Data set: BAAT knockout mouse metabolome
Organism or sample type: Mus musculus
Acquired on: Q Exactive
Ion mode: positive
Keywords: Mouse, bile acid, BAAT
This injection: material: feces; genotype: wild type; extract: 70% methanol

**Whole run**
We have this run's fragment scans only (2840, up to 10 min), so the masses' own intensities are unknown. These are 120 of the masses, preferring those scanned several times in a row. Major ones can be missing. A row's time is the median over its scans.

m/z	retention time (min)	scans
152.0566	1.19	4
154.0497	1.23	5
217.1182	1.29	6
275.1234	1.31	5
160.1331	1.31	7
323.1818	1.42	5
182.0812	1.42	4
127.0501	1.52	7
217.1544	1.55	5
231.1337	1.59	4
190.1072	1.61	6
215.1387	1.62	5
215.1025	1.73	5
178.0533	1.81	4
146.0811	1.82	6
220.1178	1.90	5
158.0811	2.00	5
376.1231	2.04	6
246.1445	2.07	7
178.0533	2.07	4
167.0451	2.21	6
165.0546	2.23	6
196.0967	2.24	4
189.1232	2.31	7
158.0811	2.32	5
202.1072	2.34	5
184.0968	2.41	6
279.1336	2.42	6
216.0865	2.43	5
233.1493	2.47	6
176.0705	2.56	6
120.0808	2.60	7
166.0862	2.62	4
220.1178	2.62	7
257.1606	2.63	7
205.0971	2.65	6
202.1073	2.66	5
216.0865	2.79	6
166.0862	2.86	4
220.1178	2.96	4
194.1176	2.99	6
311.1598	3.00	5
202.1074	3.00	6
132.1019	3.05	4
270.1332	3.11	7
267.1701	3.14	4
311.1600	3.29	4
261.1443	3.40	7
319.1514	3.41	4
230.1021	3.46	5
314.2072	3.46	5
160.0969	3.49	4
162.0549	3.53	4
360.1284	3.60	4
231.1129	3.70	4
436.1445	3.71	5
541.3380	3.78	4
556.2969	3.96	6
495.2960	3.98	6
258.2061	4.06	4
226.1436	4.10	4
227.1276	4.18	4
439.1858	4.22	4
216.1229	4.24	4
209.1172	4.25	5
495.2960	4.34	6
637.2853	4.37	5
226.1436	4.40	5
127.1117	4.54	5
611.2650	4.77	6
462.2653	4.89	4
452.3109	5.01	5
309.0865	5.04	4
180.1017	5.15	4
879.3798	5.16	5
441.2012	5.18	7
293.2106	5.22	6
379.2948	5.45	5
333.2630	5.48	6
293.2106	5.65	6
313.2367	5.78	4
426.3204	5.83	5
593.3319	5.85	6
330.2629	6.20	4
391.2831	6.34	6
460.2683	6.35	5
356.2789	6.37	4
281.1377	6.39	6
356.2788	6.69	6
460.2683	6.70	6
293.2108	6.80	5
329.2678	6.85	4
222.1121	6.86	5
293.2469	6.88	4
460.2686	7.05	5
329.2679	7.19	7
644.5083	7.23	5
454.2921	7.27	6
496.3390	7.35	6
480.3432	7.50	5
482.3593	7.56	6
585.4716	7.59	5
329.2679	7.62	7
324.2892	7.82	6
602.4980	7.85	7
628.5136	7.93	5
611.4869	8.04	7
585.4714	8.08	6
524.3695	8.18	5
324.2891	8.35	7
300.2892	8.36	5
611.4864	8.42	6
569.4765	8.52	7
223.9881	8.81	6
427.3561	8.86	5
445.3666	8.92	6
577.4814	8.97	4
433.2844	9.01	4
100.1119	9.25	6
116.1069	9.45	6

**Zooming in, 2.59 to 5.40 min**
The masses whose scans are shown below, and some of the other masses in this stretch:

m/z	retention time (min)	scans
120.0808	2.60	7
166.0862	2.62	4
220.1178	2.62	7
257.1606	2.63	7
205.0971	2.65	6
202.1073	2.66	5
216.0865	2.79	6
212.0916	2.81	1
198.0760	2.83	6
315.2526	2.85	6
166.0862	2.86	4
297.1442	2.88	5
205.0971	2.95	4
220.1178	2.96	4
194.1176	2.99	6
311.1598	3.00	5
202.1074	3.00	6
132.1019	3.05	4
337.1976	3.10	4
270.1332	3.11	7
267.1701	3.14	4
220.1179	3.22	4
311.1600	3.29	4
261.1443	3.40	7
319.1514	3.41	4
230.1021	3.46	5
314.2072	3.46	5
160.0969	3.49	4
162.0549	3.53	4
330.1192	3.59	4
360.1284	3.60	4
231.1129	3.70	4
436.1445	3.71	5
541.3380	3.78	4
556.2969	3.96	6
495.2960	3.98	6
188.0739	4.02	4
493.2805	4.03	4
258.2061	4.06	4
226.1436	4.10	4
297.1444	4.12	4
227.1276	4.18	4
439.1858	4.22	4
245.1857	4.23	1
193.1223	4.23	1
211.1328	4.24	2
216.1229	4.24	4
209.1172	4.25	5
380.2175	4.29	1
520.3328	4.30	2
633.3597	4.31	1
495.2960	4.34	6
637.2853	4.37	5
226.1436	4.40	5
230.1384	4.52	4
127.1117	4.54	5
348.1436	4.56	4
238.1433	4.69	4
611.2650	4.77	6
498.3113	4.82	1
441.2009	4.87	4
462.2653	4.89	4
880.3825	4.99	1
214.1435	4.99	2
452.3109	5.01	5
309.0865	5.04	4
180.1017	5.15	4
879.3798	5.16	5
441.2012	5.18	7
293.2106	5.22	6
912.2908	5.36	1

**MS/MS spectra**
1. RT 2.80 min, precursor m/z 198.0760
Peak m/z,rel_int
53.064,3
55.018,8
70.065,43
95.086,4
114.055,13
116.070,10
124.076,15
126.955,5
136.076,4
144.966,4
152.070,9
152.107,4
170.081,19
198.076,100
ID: Ion formula C9H12NO4+; adduct and structure open. (p = 1.00).
Annotated peaks:
55.018 = C3H3O+
70.065 = C4H8N+
95.086 = C7H11+
114.055 = C5H8NO2+ (C4H4O2 lost)
116.070 = C5H10NO2+ (C4H2O2 lost)
124.076 = C7H10NO+ (C2H2O3 lost)
136.076 = C8H10NO+ (CH2O3 lost)
152.070 = C8H10NO2+ (CH2O2 lost)
170.081 = C8H12NO3+ (CO lost)
198.076 = C9H12NO4+ (precursor)

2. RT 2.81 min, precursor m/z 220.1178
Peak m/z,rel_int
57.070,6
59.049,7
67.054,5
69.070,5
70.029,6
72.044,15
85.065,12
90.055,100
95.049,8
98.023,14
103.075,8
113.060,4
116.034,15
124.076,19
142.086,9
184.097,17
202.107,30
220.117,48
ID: Level 2: pantothenic acid | C9H17NO5 | [M+H]+ | CC(C)(CO)C(O)C(=O)NCCC(=O)O.
Annotated peaks:
57.070 = C4H9+
59.049 = C3H7O+
67.054 = C5H7+
69.070 = C5H9+
70.029 = C3H4NO+
72.044 = C3H6NO+
85.065 = C5H9O+
90.055 = C3H8NO2+
95.049 = C6H7O+
98.023 = C4H4NO2+
103.075 = C5H11O2+ from *C(O)C(C)(C)CO
113.060 = C6H9O2+
116.034 = C4H6NO3+ from *C(=O)NCCC(=O)O
124.076 = C7H10NO+
142.086 = C7H12NO2+ (C2H6O3 lost)
184.097 = C9H14NO3+ (2 H2O lost)
202.107 = C9H16NO4+ (H2O lost)
220.117 = C9H18NO5+ (precursor)

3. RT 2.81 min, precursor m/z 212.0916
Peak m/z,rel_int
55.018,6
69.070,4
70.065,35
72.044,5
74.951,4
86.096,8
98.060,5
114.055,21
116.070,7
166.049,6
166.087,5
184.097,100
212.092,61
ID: Ion formula C10H14NO4+; adduct and structure open. (p = 0.99).
Annotated peaks:
55.018 = C3H3O+
69.070 = C5H9+
70.065 = C4H8N+
72.044 = C3H6NO+
98.060 = C5H8NO+
114.055 = C5H8NO2+ (C5H6O2 lost)
116.070 = C5H10NO2+ (C5H4O2 lost)
166.049 = C8H8NO3+ (C2H6O lost)
166.087 = C9H12NO2+ (CH2O2 lost)
184.097 = C9H14NO3+ (CO lost)
212.092 = C10H14NO4+ (precursor)

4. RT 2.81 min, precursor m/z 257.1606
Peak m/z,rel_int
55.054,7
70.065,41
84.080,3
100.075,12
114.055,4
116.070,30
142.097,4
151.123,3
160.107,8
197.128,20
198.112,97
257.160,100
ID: Likely formula C11H20N4O3 ([M+H]+, ion C11H21N4O3+). (p = 1.00).
Annotated peaks:
55.054 = C4H7+
70.065 = C4H8N+
100.075 = C5H10NO+
116.070 = C5H10NO2+
142.097 = C6H12N3O+
160.107 = C6H14N3O2+ (C5H7NO lost)
197.128 = C10H17N2O2+ (CH4N2O lost)
198.112 = C10H16NO3+ (CH5N3 lost)
257.160 = C11H21N4O3+ (precursor)
Candidates for C11H20N4O3 [M+H]+, with the chance of each:
N=C(N)NCCCCC(=O)N1CCCC1C(=O)O (in silico) 20%
none of these 80%

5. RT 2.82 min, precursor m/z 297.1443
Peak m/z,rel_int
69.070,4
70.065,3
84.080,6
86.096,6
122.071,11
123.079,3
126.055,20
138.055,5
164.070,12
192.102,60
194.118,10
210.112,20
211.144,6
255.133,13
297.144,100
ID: Likely formula C14H20N2O5 ([M+H]+, ion C14H21N2O5+). (p = 0.97).
Annotated peaks:
69.070 = C5H9+
70.065 = C4H8N+
84.080 = C5H10N+
86.096 = C5H12N+
126.055 = C6H8NO2+
138.055 = C7H8NO2+
164.070 = C9H10NO2+
192.102 = C11H14NO2+
194.118 = C11H16NO2+
210.112 = C11H16NO3+ (C3H5NO2 lost)
211.144 = C11H19N2O2+ (C3H2O3 lost)
255.133 = C12H19N2O4+ (C2H2O lost)
297.144 = C14H21N2O5+ (precursor)
Candidates for C14H20N2O5 [M+H]+, with the chance of each:
CC(=O)NC(CCCCn1cc(O)c(=O)cc1C)C(=O)O (in silico) 7%
CC(=O)NC(CCCCn1ccc(=O)c(O)c1C)C(=O)O (in silico) 5%
CC(=O)NC(CCCCNCC(=O)c1ccco1)C(=O)O (in silico) 4%
none of these 84%

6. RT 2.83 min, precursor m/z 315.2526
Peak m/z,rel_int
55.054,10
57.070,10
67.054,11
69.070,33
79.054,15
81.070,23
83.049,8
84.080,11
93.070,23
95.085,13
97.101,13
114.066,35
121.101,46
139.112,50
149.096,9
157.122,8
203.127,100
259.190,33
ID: Neutral formula C18H34O4 ([M+H]+); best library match Dibutyl sebacate, SMILES CCCCOC(=O)CCCCCCCCC(=O)OCCCC.
Annotated peaks:
55.054 = C4H7+
57.070 = C4H9+ from *CCCC
67.054 = C5H7+
69.070 = C5H9+
79.054 = C6H7+
81.070 = C6H9+
83.049 = C5H7O+
93.070 = C7H9+
95.085 = C7H11+
97.101 = C7H13+
121.101 = C9H13+
139.112 = C9H15O+
149.096 = C10H13O+
157.122 = C9H17O2+ from *CCCCC(=O)OCCCC
203.127 = C10H19O4+
259.190 = C14H27O4+ from *OC(=O)CCCCCCCCC(=O)OCCCC

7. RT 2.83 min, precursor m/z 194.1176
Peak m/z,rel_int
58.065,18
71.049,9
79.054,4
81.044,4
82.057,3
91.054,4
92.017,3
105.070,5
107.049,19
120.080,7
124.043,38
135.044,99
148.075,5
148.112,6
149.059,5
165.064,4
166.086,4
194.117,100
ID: Ion formula C11H16NO2+; adduct and structure open. (p = 0.99).
Annotated peaks:
58.065 = C3H8N+
71.049 = C4H7O+
105.070 = C8H9+ (C3H7NO2 lost)
107.049 = C7H7O+ (C4H9NO lost)
120.080 = C8H10N+ (C3H6O2 lost)
135.044 = C8H7O2+ (C3H9N lost)
148.075 = C9H10NO+ (C2H6O lost)
148.112 = C10H14N+ (CH2O2 lost)
149.059 = C9H9O2+ (C2H7N lost)
166.086 = C9H12NO2+ (C2H4 lost)
194.117 = C11H16NO2+ (precursor)
Candidates for C11H15NO2 [M+H]+, with the chance of each:
2-phenyl-2-(propylamino)acetic acid, CCCNC(C(=O)O)c1ccccc1 11%
2-[ethyl(methyl)amino]-2-phenylacetic acid, CCN(C)C(C(=O)O)c1ccccc1 6%
none of these 83%

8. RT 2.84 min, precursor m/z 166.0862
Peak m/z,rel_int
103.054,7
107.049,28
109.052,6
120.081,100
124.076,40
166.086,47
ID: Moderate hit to Phenylalanine, NC(Cc1ccccc1)C(=O)O; C9H11NO2 as [M+H]+. The formula is firmer than the structure.
Annotated peaks:
103.054 = C8H7+ (CH5NO2 lost)
107.049 = C7H7O+ (C2H5NO lost)
120.081 = C8H10N+ (CH2O2 lost)
166.086 = C9H12NO2+ (precursor)

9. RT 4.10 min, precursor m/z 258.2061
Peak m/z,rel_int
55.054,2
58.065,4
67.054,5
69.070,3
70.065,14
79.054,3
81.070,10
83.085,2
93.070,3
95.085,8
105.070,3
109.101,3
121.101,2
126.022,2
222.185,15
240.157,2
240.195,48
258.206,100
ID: Likely formula C14H27NO3 ([M+H]+, ion C14H28NO3+). (p = 0.98).
Annotated peaks:
55.054 = C4H7+
58.065 = C3H8N+
67.054 = C5H7+
69.070 = C5H9+
70.065 = C4H8N+
79.054 = C6H7+
81.070 = C6H9+
93.070 = C7H9+
95.085 = C7H11+
105.070 = C8H9+
109.101 = C8H13+
222.185 = C14H24NO+ (2 H2O lost)
240.195 = C14H26NO2+ (H2O lost)
258.206 = C14H28NO3+ (precursor)
Candidates for C14H27NO3 [M+H]+, with the chance of each:
CC1NC(CCCCCCCC(=O)O)CCC1O 46%
none of these 54%

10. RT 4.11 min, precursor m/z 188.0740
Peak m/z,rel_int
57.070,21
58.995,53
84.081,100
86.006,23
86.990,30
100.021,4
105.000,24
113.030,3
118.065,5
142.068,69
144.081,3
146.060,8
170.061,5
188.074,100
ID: Likely formula C8H13NO2S ([M+H]+, ion C8H14NO2S+). (p = 0.91).
Annotated peaks:
57.070 = C4H9+
58.995 = C2H3S+
84.081 = C5H10N+
86.006 = C3H4NS+
86.990 = C3H3OS+
105.000 = C3H5O2S+ (C5H9N lost)
118.065 = C8H8N+
142.068 = C7H12NS+ (CH2O2 lost)
188.074 = C8H14NO2S+ (precursor)
Candidates for C8H13NO2S [M+H]+, with the chance of each:
2-butan-2-yl-4,5-dihydro-1,3-thiazole-4-carboxylic acid, CCC(C)C1=NC(C(=O)O)CS1 34%
CCCCC1=NC(C(=O)O)CS1 (in silico) 11%
none of these 55%

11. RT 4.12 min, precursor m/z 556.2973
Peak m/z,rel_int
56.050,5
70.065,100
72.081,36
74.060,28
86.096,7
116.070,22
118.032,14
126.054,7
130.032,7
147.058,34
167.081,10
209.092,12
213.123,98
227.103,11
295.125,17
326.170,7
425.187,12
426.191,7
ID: Likely formula C25H41N5O9 ([M+H]+, ion C25H42N5O9+). (p = 0.94).
Annotated peaks:
56.050 = C3H6N+
70.065 = C4H8N+
72.081 = C4H10N+
74.060 = C3H8NO+
86.096 = C5H12N+
116.070 = C5H10NO2+
126.054 = C6H8NO2+
167.081 = C8H11N2O2+
209.092 = C10H13N2O3+
213.123 = C10H17N2O3+
227.103 = C10H15N2O4+
295.125 = C9H19N4O7+
326.170 = C15H24N3O5+
Candidates for C25H41N5O9 [M+H]+, with the chance of each:
CC(=O)NC(C(=O)NC(C(=O)NC(C(=O)N1CCCC1C(=O)N1CCCC1C(=O)O)C(C)C)C(C)O)C(C)O (in silico) 14%
none of these 86%

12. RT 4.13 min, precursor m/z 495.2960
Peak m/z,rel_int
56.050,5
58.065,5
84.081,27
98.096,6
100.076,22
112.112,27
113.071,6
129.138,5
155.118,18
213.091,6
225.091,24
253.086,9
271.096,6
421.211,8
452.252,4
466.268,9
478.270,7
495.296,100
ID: Likely formula C28H38N4O4 ([M+H]+, ion C28H39N4O4+). (p = 0.97). Class: Macrolactams.
Annotated peaks:
56.050 = C3H6N+
58.065 = C3H8N+
84.081 = C5H10N+
98.096 = C6H12N+
100.076 = C5H10NO+
112.112 = C7H14N+
113.071 = C5H9N2O+
129.138 = C7H17N2+
155.118 = C8H15N2O+
213.091 = C14H13O2+
225.091 = C15H13O2+
253.086 = C16H13O3+
271.096 = C16H15O4+
421.211 = C25H29N2O4+ (C3H10N2 lost)
466.268 = C27H36N3O4+ (CH3N lost)
478.270 = C28H36N3O4+ (NH3 lost)
495.296 = C28H39N4O4+ (precursor)
Candidates for C28H38N4O4 [M+H]+, with the chance of each:
O=C1CC2NCCCNCCCCN(CCCN1)C(=O)CCc1ccc(O)c(c1)Oc1ccc2cc1 (in silico) 17%
O=C1CC2NCCCNCCCCN(CCCN1)C(=O)C(Cc1ccc(O)cc1)c1cc2ccc1O (in silico) 3%
none of these 80%

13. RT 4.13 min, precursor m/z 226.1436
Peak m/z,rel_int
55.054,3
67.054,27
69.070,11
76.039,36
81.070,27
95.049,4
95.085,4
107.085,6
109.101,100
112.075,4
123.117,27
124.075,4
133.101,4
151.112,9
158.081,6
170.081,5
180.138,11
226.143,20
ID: Ion formula C12H20NO3+; adduct and structure open. (p = 1.00).
Annotated peaks:
67.054 = C5H7+
69.070 = C5H9+
76.039 = C2H6NO2+
81.070 = C6H9+
95.049 = C6H7O+
107.085 = C8H11+
109.101 = C8H13+
123.117 = C9H15+
124.075 = C7H10NO+
151.112 = C10H15O+ (C2H5NO2 lost)
158.081 = C7H12NO3+ (C5H8 lost)
170.081 = C8H12NO3+ (C4H8 lost)
180.138 = C11H18NO+ (CH2O2 lost)
226.143 = C12H20NO3+ (precursor)

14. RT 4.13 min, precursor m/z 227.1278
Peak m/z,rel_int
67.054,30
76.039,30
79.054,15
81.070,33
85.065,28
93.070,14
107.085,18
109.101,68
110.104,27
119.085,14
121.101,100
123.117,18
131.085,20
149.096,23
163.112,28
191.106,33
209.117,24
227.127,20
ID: Ion formula C12H19O4+; adduct and structure open. (p = 0.99).
Annotated peaks:
67.054 = C5H7+
79.054 = C6H7+
81.070 = C6H9+
85.065 = C5H9O+
93.070 = C7H9+
107.085 = C8H11+
109.101 = C8H13+
119.085 = C9H11+
121.101 = C9H13+
123.117 = C9H15+
131.085 = C10H11+
149.096 = C10H13O+ (C2H6O3 lost)
163.112 = C11H15O+ (CH2O2 + H2O lost)
191.106 = C12H15O2+ (2 H2O lost)
209.117 = C12H17O3+ (H2O lost)
227.127 = C12H19O4+ (precursor)

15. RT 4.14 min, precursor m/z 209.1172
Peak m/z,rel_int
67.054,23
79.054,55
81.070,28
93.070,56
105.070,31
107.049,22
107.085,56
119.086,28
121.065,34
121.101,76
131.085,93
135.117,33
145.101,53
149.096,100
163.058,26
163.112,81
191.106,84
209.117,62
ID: Ion formula C12H17O3+; adduct and structure open. (p = 1.00).
Annotated peaks:
67.054 = C5H7+
79.054 = C6H7+
81.070 = C6H9+
93.070 = C7H9+
105.070 = C8H9+
107.049 = C7H7O+
107.085 = C8H11+
119.086 = C9H11+ (C3H6O3 lost)
121.065 = C8H9O+ (C4H8O2 lost)
121.101 = C9H13+ (C3H4O3 lost)
131.085 = C10H11+ (C2H6O3 lost)
135.117 = C10H15+ (C2H2O3 lost)
145.101 = C11H13+ (CH2O2 + H2O lost)
149.096 = C10H13O+ (C2H4O2 lost)
163.112 = C11H15O+ (CH2O2 lost)
191.106 = C12H15O2+ (H2O lost)
209.117 = C12H17O3+ (precursor)

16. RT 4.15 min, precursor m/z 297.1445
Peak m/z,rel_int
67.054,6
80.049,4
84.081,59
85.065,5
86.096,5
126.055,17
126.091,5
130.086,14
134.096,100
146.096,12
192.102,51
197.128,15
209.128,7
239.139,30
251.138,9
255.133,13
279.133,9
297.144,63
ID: Likely formula C14H20N2O5 ([M+H]+, ion C14H21N2O5+). (p = 0.96). Class: Carboxylic acids and derivatives.
Annotated peaks:
67.054 = C5H7+
80.049 = C5H6N+
84.081 = C5H10N+
85.065 = C5H9O+
86.096 = C5H12N+
126.055 = C6H8NO2+
126.091 = C7H12NO+
130.086 = C6H12NO2+
134.096 = C9H12N+
146.096 = C10H12N+
192.102 = C11H14NO2+
197.128 = C10H17N2O2+
209.128 = C11H17N2O2+ (C3H4O3 lost)
239.139 = C12H19N2O3+ (C2H2O2 lost)
251.138 = C13H19N2O3+ (CH2O2 lost)
255.133 = C12H19N2O4+ (C2H2O lost)
279.133 = C14H19N2O4+ (H2O lost)
297.144 = C14H21N2O5+ (precursor)

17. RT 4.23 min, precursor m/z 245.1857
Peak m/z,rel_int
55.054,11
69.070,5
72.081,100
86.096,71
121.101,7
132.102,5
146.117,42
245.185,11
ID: Likely formula C12H24N2O3 ([M+H]+, ion C12H25N2O3+). (p = 0.98).
Annotated peaks:
55.054 = C4H7+
69.070 = C5H9+
72.081 = C4H10N+
86.096 = C5H12N+
121.101 = C9H13+
132.102 = C6H14NO2+
146.117 = C7H16NO2+ (C5H9NO lost)
245.185 = C12H25N2O3+ (precursor)

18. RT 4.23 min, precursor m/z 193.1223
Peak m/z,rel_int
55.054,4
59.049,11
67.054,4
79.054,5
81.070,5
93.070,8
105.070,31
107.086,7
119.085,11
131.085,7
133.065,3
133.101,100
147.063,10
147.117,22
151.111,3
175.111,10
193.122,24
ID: Ion formula C12H17O2+; adduct and structure open. (p = 1.00).
Annotated peaks:
59.049 = C3H7O+
67.054 = C5H7+
79.054 = C6H7+
81.070 = C6H9+
93.070 = C7H9+
105.070 = C8H9+ (C4H8O2 lost)
107.086 = C8H11+ (C4H6O2 lost)
119.085 = C9H11+ (C3H6O2 lost)
131.085 = C10H11+ (C2H6O2 lost)
133.101 = C10H13+ (C2H4O2 lost)
147.117 = C11H15+ (CH2O2 lost)
175.111 = C12H15O+ (H2O lost)
193.122 = C12H17O2+ (precursor)

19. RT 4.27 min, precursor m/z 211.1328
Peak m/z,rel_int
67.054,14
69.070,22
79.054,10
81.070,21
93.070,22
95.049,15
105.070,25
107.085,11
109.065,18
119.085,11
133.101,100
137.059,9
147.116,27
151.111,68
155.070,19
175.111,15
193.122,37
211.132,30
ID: [M+H]+, C12H18O3, CCC=CCC1C(=O)CCC1CC(=O)O, Jasmonic acid [level 2].
Annotated peaks:
67.054 = C5H7+
69.070 = C5H9+ from *CC=CCC
79.054 = C6H7+
81.070 = C6H9+
93.070 = C7H9+
95.049 = C6H7O+
105.070 = C8H9+
107.085 = C8H11+
109.065 = C7H9O+
119.085 = C9H11+ (C3H8O3 lost)
133.101 = C10H13+ (C2H6O3 lost)
137.059 = C8H9O2+ (C4H10O lost)
147.116 = C11H15+ (CH2O2 + H2O lost)
151.111 = C10H15O+ from *C1CCC(=O)C1CC=CCC
155.070 = C8H11O3+ from *CC1C(=O)CCC1CC(=O)O
175.111 = C12H15O+ (2 H2O lost)
193.122 = C12H17O2+ (H2O lost)
211.132 = C12H19O3+ (precursor)

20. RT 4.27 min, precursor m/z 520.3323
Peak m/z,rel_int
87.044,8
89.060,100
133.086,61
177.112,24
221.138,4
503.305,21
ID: undecaethylene glycol, C22H46O12, [M+NH4]+, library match (level 2). SMILES OCCOCCOCCOCCOCCOCCOCCOCCOCCOCCOCCO.
Annotated peaks:
87.044 = C4H7O2+
89.060 = C4H9O2+ from *CCOCCO
133.086 = C6H13O3+ from *CCOCCOCCO
177.112 = C8H17O4+ from *CCOCCOCCOCCO
221.138 = C10H21O5+ from *CCOCCOCCOCCOCCO
503.305 = C22H47O12+ (NH3 lost)

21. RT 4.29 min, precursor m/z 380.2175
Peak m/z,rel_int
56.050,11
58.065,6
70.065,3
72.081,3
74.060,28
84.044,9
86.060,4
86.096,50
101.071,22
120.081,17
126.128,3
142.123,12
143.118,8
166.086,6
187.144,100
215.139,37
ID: Likely formula C19H29N3O5 ([M+H]+, ion C19H30N3O5+). (p = 0.98). Class: Polypeptides.
Annotated peaks:
56.050 = C3H6N+
58.065 = C3H8N+
74.060 = C3H8NO+
84.044 = C4H6NO+
86.096 = C5H12N+
101.071 = C4H9N2O+
120.081 = C8H10N+
142.123 = C8H16NO+
143.118 = C7H15N2O+
166.086 = C9H12NO2+
187.144 = C9H19N2O2+
215.139 = C10H19N2O3+
Candidates for C19H29N3O5 [M+H]+, with the chance of each:
Thr-Ile-Phe, CCC(C)C(NC(=O)C(N)C(C)O)C(=O)NC(Cc1ccccc1)C(=O)O 44%
Thr-Leu-Phe, CC(C)CC(NC(=O)C(N)C(C)O)C(=O)NC(Cc1ccccc1)C(=O)O 7%
none of these 49%

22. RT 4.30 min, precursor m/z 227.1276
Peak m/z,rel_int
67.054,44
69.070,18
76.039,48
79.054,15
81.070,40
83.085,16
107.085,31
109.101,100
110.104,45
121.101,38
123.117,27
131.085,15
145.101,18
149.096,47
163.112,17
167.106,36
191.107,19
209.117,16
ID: Ion formula C12H19O4+; adduct and structure open. (p = 1.00).
Annotated peaks:
67.054 = C5H7+
69.070 = C5H9+
79.054 = C6H7+
81.070 = C6H9+
83.085 = C6H11+
107.085 = C8H11+
109.101 = C8H13+
121.101 = C9H13+
123.117 = C9H15+
131.085 = C10H11+
145.101 = C11H13+
149.096 = C10H13O+ (C2H6O3 lost)
163.112 = C11H15O+ (CH2O2 + H2O lost)
167.106 = C10H15O2+ (C2H4O2 lost)
191.107 = C12H15O2+ (2 H2O lost)
209.117 = C12H17O3+ (H2O lost)

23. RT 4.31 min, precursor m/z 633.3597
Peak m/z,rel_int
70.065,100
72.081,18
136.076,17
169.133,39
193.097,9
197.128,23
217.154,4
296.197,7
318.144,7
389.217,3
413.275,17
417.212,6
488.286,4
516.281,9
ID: Likely formula C31H48N6O8 ([M+H]+, ion C31H49N6O8+). (p = 0.95). Class: Polypeptides.
Annotated peaks:
70.065 = C4H8N+
72.081 = C4H10N+
136.076 = C8H10NO+
169.133 = C9H17N2O+
193.097 = C10H13N2O2+
197.128 = C10H17N2O2+
296.197 = C15H26N3O3+
318.144 = C16H20N3O4+
413.275 = C20H37N4O5+
417.212 = C21H29N4O5+
488.286 = C25H38N5O5+
516.281 = C26H38N5O6+
Candidates for C31H48N6O8 [M+H]+, with the chance of each:
CC(C)C(NC(=O)C(NC(=O)C(NC(=O)C1CCCN1C(=O)C(Cc1ccc(O)cc1)NC(=O)CN)C(C)C)C(C)C)C(=O)O (in silico) 22%
none of these 78%

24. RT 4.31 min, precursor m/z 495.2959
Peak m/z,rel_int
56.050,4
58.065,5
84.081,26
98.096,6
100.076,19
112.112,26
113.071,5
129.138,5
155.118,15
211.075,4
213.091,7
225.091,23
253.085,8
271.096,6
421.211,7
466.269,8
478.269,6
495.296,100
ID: Likely formula C28H38N4O4 ([M+H]+, ion C28H39N4O4+). (p = 0.97).
Annotated peaks:
56.050 = C3H6N+
58.065 = C3H8N+
84.081 = C5H10N+
98.096 = C6H12N+
100.076 = C5H10NO+
112.112 = C7H14N+
113.071 = C5H9N2O+
129.138 = C7H17N2+
155.118 = C8H15N2O+
211.075 = C14H11O2+
213.091 = C14H13O2+
225.091 = C15H13O2+
253.085 = C16H13O3+
271.096 = C16H15O4+
421.211 = C25H29N2O4+ (C3H10N2 lost)
466.269 = C27H36N3O4+ (CH3N lost)
478.269 = C28H36N3O4+ (NH3 lost)
495.296 = C28H39N4O4+ (precursor)
Candidates for C28H38N4O4 [M+H]+, with the chance of each:
O=C1CC2NCCCNCCCCN(CCCN1)C(=O)CCc1ccc(O)c(c1)Oc1ccc2cc1 (in silico) 17%
O=C1CC2NCCCNCCCCN(CCCN1)C(=O)C(Cc1ccc(O)cc1)c1cc2ccc1O (in silico) 3%
none of these 80%

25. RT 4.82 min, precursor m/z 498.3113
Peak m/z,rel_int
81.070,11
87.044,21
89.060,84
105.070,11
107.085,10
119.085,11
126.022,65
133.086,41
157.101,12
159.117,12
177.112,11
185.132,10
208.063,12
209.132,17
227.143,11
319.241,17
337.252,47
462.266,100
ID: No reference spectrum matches. No confident formula. By mass alone: 159.117 C12H15+, 157.101 C12H13+, 133.086 C6H13O3+, 119.085 C9H11+, 107.085 C8H11+, 105.070 C8H9+, 89.060 C4H9O2+, 87.044 C4H7O2+, 81.070 C6H9+.

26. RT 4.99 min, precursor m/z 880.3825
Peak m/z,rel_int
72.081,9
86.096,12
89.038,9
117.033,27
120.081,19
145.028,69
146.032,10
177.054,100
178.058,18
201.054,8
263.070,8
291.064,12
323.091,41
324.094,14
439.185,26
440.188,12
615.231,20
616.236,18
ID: Likely formula C48H54N4O12 ([M+H]+, ion C48H55N4O12+). The selected precursor is its M+1 isotope peak. (p = 0.77)

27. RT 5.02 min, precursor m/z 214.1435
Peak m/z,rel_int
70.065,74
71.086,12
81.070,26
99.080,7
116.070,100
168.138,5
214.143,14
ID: Level 3: related to the [M+H]+ ion of a known compound, CCCCCCCCCCCC(=O)N1CCCC1C(=O)O, with -C6H12 (-84.0939 Da). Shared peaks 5, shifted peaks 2. Likely C11H19NO3, observed as [M+H]+. Most simply C6H12 fewer (shorter chain), position undetermined. Treat the relationship as a lead only.
Annotated peaks:
70.065 = C4H8N+
71.086 = C5H11+
81.070 = C6H9+
99.080 = C6H11O+
116.070 = C5H10NO2+ (C6H10O lost)
168.138 = C10H18NO+ (CH2O2 lost)
214.143 = C11H20NO3+ (precursor)

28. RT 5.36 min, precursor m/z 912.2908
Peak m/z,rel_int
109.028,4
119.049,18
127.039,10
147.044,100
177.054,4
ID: Likely formula C44H46O20 ([M+NH4]+, ion C44H50NO20+). (p = 0.97).
Annotated peaks:
109.028 = C6H5O2+
119.049 = C8H7O+
127.039 = C6H7O3+
147.044 = C9H7O2+
Candidates for C44H46O20 [M+NH4]+, with the chance of each:
Smilaside f, COc1cc(C=CC(=O)OCC2OC(COC(=O)C=Cc3ccc(O)cc3)(OC3OC(COC(C)=O)C(O)C(O)C3OC(C)=O)C(OC(=O)C=Cc3ccc(O)cc3)C2O)ccc1O 14%
COc1cc(C=CC(=O)OCC2OC(OC3(COC(C)=O)OC(COC(=O)C=Cc4ccc(O)cc4)C(O)C3OC(=O)C=Cc3ccc(O)cc3)C(OC(C)=O)C(O)C2O)ccc1O 11%
none of these 75%

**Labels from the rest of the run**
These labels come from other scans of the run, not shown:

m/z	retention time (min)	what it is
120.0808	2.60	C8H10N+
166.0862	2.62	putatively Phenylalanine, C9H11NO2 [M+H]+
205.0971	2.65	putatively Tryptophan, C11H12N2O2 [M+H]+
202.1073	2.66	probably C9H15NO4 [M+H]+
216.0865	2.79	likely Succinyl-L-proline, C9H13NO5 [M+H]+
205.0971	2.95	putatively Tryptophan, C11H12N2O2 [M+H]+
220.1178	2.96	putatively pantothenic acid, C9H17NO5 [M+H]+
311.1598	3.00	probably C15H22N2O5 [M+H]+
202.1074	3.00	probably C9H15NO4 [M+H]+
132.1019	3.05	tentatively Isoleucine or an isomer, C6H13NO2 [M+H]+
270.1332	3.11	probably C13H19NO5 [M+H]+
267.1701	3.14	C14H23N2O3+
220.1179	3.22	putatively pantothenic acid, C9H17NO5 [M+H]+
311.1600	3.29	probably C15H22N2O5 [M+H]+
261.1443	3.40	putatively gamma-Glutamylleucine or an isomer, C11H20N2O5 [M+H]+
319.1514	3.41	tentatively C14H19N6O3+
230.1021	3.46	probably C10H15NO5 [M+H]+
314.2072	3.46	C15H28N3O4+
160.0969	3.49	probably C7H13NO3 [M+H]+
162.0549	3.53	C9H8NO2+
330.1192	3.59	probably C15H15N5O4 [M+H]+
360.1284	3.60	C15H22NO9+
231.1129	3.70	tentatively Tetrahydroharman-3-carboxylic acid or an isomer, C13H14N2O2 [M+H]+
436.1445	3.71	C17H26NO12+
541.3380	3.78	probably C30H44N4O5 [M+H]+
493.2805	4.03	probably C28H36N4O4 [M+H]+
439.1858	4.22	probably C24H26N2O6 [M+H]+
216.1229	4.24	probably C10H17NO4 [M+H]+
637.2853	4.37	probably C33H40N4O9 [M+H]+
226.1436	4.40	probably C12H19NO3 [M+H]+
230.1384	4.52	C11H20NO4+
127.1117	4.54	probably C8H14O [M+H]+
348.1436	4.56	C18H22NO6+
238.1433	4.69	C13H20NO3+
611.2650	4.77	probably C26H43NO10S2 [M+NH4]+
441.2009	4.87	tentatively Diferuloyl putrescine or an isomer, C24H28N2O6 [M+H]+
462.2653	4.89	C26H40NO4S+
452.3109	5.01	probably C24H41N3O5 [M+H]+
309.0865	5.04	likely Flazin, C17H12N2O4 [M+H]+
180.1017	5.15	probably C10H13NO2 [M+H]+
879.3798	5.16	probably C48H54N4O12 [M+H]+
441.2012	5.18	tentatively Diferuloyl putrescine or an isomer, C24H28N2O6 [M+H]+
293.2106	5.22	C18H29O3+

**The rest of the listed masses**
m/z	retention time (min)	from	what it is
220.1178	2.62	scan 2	putatively pantothenic acid, C9H17NO5 [M+H]+
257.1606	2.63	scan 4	probably C11H20N4O3 [M+H]+
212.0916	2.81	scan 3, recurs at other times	C10H14NO4+ (perhaps background, or a peak's tail)
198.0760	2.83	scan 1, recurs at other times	C9H12NO4+ (perhaps background, or a peak's tail)
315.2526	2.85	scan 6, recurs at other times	putatively Dibutyl sebacate, C18H34O4 [M+H]+, usually a lab contaminant (perhaps background, or a peak's tail)
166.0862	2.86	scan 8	tentatively Phenylalanine or an isomer, C9H11NO2 [M+H]+
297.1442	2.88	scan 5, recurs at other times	probably C14H20N2O5 [M+H]+ (perhaps background, or a peak's tail)
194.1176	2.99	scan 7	C11H16NO2+
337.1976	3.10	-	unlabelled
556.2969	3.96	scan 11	probably C25H41N5O9 [M+H]+
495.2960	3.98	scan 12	probably C28H38N4O4 [M+H]+
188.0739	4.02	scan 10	probably C8H13NO2S [M+H]+
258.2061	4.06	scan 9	probably C14H27NO3 [M+H]+
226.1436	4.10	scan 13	C12H20NO3+
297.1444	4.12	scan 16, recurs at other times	probably C14H20N2O5 [M+H]+ (perhaps background, or a peak's tail)
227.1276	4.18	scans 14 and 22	C12H19O4+
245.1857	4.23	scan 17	probably C12H24N2O3 [M+H]+
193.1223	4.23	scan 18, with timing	probably [M+H-H2O]+ of the molecule that gives 211.1328 (putatively Jasmonic acid)
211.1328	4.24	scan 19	putatively Jasmonic acid, C12H18O3 [M+H]+
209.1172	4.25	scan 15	C12H17O3+
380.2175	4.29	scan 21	probably C19H29N3O5 [M+H]+
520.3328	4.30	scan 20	putatively undecaethylene glycol, C22H46O12 [M+NH4]+, usually a lab contaminant
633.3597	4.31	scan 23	probably C31H48N6O8 [M+H]+
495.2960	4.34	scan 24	probably C28H38N4O4 [M+H]+
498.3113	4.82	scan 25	unlabelled
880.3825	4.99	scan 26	perhaps an isotope peak of C48H55N4O12+
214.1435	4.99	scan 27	probably C11H19NO3 [M+H]+
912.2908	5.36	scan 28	probably C44H46O20 [M+NH4]+

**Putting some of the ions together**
- At 4.24 min, 2 masses probably come from one molecule, putatively Jasmonic acid (C12H18O3): 211.1328 [M+H]+ and 193.1223 [M+H-H2O]+.